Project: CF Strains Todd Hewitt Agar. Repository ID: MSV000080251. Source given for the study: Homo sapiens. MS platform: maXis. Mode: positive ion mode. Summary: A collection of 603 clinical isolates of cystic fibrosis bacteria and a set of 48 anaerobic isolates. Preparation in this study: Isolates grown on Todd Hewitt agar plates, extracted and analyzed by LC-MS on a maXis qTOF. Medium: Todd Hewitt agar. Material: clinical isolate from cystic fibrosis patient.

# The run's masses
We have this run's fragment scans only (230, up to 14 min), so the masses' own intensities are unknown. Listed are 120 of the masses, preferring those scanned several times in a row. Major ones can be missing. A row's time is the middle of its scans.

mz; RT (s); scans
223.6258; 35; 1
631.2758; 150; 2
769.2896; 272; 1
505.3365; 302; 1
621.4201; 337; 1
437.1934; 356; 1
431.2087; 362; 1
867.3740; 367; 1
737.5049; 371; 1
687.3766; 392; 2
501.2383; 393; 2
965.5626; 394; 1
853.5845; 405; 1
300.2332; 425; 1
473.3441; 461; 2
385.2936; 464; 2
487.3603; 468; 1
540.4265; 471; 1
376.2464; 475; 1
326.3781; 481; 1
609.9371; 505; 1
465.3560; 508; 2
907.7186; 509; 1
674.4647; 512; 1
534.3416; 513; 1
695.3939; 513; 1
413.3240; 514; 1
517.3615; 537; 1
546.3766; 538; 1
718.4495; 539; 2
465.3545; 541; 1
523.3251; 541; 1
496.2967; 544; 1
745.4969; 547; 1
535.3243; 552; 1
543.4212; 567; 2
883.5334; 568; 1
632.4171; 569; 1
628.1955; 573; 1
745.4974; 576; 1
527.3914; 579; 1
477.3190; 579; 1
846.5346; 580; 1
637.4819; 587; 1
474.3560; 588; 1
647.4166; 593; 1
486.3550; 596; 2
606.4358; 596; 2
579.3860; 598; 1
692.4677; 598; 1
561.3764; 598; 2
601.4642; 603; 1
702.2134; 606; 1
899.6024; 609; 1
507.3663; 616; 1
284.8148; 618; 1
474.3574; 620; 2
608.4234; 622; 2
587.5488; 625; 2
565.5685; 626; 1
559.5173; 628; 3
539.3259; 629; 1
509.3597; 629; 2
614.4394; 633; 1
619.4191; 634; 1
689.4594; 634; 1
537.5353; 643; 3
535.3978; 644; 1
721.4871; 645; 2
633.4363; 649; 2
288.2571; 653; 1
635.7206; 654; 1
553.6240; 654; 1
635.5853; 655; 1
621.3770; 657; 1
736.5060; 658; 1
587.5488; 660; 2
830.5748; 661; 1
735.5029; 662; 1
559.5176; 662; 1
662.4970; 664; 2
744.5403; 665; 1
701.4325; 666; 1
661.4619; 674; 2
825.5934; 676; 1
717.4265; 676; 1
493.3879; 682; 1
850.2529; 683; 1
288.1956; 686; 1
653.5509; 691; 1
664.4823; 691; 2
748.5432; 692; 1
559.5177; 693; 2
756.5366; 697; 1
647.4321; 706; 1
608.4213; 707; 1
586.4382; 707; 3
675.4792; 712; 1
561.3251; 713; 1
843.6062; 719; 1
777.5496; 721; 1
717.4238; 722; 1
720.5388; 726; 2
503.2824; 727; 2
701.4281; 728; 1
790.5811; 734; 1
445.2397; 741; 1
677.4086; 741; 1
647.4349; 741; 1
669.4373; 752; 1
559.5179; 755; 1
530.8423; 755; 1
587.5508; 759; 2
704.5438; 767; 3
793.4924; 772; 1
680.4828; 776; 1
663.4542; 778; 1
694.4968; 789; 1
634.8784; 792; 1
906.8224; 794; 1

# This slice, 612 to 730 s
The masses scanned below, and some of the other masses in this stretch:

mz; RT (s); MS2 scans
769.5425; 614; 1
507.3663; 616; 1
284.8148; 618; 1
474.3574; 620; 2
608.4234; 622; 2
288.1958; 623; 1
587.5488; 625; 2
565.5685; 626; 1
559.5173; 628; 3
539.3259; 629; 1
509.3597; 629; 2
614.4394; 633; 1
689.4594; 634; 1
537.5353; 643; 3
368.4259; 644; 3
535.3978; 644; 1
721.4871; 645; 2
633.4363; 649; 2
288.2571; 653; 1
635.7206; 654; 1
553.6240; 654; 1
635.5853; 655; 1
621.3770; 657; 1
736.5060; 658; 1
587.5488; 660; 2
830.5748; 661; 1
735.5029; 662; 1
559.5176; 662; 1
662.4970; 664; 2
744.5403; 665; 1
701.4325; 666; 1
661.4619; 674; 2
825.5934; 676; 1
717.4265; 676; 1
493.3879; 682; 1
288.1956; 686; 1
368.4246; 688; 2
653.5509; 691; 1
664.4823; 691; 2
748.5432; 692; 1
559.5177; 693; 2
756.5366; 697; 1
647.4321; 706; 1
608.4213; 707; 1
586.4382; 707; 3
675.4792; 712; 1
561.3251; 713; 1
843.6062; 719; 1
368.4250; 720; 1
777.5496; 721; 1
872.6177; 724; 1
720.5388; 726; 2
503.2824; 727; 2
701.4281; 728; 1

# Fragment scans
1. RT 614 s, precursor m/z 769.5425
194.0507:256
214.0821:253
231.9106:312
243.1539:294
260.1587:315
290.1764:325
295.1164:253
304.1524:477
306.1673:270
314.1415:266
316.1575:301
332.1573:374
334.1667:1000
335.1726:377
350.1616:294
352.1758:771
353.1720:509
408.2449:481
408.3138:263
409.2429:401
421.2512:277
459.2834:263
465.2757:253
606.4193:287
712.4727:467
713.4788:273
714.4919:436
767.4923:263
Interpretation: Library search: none. No confident formula. Precursor loses C4H8 to 713.4788.

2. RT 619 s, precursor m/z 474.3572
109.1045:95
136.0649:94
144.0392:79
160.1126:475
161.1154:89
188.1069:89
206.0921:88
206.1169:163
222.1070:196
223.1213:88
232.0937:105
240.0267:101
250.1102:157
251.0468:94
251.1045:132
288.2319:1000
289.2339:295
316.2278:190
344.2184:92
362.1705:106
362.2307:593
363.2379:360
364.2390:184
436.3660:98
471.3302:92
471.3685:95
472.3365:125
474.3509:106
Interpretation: Tentative composition C29H48NO4+. Class: Piperidines.

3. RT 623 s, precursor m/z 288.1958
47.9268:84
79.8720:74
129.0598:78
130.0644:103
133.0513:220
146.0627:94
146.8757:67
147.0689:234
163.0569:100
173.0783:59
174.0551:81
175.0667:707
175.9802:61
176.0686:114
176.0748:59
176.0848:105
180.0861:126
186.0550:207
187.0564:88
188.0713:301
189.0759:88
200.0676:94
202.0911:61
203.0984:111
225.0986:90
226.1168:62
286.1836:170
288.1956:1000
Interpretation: Composition C18H26NO2+; not identified further.

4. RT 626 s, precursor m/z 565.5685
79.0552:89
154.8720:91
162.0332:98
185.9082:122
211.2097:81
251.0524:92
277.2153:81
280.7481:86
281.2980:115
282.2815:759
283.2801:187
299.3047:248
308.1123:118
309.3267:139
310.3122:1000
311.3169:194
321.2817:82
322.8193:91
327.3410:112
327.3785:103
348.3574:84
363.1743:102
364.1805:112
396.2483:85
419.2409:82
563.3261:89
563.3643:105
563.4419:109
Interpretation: Tentative composition C36H73N2O2+.

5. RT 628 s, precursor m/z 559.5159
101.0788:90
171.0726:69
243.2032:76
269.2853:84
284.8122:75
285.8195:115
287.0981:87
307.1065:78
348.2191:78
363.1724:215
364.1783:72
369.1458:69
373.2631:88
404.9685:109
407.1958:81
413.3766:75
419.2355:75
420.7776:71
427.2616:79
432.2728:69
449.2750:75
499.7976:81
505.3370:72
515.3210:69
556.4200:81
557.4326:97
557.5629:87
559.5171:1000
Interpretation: Tentative composition C34H68N2NaO2+. Another ion of the same compound would help confirm this.

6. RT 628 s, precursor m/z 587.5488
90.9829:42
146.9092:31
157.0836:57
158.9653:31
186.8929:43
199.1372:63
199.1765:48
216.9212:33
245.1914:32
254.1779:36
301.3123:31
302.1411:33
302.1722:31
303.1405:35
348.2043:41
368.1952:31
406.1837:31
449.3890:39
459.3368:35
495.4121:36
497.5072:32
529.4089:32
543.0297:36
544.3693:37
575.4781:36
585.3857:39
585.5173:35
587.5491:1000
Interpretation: Tentative composition C36H72N2NaO2+. Another ion of the same compound would help confirm this.

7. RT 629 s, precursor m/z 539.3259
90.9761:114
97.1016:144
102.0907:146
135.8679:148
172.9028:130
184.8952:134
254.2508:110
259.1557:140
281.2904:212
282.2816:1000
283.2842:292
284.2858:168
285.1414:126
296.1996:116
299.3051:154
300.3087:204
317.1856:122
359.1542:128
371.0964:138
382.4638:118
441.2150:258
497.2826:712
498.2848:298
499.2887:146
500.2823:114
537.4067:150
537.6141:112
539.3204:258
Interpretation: Tentative composition C31H49NaO4P+. Another ion of the same compound would help confirm this. Much of the strong signal is not assigned to this ion.

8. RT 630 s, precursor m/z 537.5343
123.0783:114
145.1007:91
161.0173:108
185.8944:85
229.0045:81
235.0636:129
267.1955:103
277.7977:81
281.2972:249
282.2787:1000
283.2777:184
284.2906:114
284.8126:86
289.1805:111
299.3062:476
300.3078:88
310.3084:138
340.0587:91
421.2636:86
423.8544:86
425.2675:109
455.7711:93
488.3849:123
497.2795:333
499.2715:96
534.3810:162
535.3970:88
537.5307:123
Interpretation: Tentative composition C34H69N2O2+.

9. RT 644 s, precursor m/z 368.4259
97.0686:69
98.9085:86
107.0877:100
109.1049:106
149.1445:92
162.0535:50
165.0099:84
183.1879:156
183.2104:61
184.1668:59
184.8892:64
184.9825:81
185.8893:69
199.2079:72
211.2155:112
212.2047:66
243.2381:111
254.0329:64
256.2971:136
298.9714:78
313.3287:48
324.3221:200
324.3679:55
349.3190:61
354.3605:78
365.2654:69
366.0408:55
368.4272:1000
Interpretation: Tentative composition C25H54N+. This scan alone may not settle the call.

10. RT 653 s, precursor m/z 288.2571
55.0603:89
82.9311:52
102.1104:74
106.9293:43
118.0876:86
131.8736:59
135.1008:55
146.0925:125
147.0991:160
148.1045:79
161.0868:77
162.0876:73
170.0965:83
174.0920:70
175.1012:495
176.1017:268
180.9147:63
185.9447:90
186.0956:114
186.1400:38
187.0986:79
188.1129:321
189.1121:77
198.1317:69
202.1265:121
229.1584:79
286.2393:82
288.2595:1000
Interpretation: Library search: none. No confident formula.

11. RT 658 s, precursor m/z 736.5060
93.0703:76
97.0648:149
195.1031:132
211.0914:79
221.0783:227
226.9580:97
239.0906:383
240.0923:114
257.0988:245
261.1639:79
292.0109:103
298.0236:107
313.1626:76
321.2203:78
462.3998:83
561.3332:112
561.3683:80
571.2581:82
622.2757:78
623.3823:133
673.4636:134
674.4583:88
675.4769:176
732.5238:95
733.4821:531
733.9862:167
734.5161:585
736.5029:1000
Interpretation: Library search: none. No confident formula. Fragments with one fitting formula: 93.0703 C7H9+.

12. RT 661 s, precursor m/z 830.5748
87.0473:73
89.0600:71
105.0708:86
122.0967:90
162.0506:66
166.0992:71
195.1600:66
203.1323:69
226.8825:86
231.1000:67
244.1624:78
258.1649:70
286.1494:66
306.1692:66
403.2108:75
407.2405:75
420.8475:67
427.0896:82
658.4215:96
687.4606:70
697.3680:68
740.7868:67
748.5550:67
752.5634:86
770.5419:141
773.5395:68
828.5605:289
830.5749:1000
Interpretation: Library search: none. No confident formula. Fragments with one fitting formula: 122.0967 C8H12N+, 105.0708 C8H9+, 89.0600 C4H9O2+. Often a marker: 89.0600 (polyethylene glycol unit); isomers are possible.

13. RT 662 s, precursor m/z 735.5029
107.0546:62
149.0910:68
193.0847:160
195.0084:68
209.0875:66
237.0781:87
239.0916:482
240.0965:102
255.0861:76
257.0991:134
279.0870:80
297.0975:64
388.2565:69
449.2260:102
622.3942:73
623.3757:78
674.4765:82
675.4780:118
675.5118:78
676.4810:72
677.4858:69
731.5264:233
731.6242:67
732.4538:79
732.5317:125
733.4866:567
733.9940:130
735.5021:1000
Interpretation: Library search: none. No confident formula. Precursor loses C2H4O2 to 675.4780. Fragments with one fitting formula: 149.0910 C5H13N2O3+.

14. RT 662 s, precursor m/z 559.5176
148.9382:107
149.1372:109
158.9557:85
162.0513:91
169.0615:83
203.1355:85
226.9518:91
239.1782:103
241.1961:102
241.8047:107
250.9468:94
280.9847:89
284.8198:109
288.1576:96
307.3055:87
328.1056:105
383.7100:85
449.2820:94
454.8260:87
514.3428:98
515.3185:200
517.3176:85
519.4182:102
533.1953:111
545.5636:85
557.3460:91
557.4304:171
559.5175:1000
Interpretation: Tentative composition C34H68N2NaO2+. Another ion of the same compound would help confirm this.

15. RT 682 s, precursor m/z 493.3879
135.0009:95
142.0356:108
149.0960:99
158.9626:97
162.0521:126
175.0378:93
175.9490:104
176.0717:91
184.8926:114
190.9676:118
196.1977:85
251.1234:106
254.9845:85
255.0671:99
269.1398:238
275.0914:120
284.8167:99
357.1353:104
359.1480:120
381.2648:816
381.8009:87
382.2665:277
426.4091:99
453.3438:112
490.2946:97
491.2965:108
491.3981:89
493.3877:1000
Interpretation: Tentative composition C28H54NaO5+. This scan alone may not settle the call.

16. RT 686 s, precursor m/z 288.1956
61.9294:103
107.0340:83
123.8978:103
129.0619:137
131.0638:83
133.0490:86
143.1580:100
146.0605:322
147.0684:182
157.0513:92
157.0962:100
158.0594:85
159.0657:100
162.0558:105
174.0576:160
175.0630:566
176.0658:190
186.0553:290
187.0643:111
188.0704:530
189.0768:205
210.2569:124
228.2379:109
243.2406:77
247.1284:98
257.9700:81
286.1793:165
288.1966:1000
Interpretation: Composition C18H26NO2+; not identified further.

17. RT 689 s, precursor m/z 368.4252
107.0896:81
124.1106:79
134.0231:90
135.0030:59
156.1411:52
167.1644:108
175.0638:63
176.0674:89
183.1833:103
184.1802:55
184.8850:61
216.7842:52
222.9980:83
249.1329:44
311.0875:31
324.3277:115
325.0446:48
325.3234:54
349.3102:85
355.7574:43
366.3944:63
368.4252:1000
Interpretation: Tentative composition C25H54N+. This scan alone may not settle the call.

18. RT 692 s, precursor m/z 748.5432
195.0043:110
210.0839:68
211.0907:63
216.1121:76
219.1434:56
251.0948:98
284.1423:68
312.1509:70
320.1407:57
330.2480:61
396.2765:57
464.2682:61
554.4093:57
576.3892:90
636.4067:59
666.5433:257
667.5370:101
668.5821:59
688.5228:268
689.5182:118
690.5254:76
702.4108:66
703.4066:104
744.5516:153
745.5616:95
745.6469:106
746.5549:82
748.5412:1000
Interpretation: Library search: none. No confident formula. Precursor loses C2H4O2 to 688.5228.

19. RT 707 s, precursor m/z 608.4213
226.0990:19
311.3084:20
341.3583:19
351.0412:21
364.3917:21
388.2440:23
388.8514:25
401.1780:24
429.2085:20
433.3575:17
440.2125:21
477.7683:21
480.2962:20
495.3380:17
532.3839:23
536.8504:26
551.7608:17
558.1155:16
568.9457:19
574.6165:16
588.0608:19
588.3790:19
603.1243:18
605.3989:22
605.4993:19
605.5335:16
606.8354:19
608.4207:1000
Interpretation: Tentative composition C38H55N3NaO2+. Another ion of the same compound would help confirm this.

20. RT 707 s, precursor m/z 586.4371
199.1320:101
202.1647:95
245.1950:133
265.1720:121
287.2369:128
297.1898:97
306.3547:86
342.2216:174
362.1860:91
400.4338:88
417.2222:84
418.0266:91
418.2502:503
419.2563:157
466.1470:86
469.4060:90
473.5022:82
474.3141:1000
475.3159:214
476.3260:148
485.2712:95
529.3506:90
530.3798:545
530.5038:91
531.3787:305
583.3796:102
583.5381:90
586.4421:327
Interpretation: Tentative composition C38H56N3O2+. This scan alone may not settle the call.

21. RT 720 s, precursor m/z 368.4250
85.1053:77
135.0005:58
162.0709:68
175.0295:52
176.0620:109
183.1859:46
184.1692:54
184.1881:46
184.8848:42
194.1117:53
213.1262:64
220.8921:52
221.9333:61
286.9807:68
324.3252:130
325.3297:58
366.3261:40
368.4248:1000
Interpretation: Tentative composition C25H54N+. This scan alone may not settle the call.

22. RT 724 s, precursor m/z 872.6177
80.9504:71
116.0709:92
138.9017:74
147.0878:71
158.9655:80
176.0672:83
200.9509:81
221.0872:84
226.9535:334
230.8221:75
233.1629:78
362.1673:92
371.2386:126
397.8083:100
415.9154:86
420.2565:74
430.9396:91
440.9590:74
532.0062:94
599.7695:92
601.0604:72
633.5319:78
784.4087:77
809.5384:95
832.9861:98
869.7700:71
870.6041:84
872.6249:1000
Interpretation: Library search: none. No confident formula. Fragments with one fitting formula: 116.0709 C5H10NO2+.

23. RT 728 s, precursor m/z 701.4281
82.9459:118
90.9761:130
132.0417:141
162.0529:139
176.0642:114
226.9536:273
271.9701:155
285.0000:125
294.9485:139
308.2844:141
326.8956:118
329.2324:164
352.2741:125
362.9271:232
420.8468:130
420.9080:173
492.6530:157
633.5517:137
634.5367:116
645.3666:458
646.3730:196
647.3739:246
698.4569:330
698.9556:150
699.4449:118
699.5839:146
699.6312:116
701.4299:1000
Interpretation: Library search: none. No confident formula. Precursor loses C4H8 to 645.3666.

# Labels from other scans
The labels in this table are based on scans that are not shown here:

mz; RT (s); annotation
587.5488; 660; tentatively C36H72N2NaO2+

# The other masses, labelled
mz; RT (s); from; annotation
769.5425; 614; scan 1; unknown
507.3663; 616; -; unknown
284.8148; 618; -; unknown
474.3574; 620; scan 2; tentatively C29H48NO4+
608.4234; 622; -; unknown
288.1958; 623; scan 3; probably C18H26NO2+
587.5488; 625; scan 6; tentatively C36H72N2NaO2+
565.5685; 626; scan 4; tentatively C36H73N2O2+
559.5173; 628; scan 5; tentatively C34H68N2NaO2+
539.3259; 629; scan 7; tentatively C31H49NaO4P+ (the spectrum may be mixed)
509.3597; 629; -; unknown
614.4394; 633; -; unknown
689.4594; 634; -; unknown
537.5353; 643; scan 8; tentatively C34H69N2O2+
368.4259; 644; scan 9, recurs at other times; tentatively C25H54N+ (perhaps background, or a peak's tail)
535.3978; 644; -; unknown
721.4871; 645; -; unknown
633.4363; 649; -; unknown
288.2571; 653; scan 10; unknown
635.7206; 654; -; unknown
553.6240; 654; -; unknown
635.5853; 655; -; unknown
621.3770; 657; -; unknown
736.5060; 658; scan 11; unknown
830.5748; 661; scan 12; unknown
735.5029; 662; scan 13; unknown
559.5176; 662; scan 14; tentatively C34H68N2NaO2+
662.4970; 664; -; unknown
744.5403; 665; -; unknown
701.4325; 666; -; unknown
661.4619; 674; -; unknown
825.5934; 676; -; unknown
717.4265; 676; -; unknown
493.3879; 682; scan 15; tentatively C28H54NaO5+
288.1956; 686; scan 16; probably C18H26NO2+
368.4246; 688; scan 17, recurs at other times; tentatively C25H54N+ (perhaps background, or a peak's tail)
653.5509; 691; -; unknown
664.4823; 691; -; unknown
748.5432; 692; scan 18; unknown
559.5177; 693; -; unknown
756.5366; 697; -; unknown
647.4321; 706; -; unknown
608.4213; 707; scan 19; tentatively C38H55N3NaO2+
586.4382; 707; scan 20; tentatively C38H56N3O2+
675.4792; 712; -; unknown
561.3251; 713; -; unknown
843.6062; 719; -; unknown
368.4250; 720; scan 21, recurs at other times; tentatively C25H54N+ (perhaps background, or a peak's tail)
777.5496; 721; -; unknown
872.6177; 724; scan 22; unknown
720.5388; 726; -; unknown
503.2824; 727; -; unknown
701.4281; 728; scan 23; unknown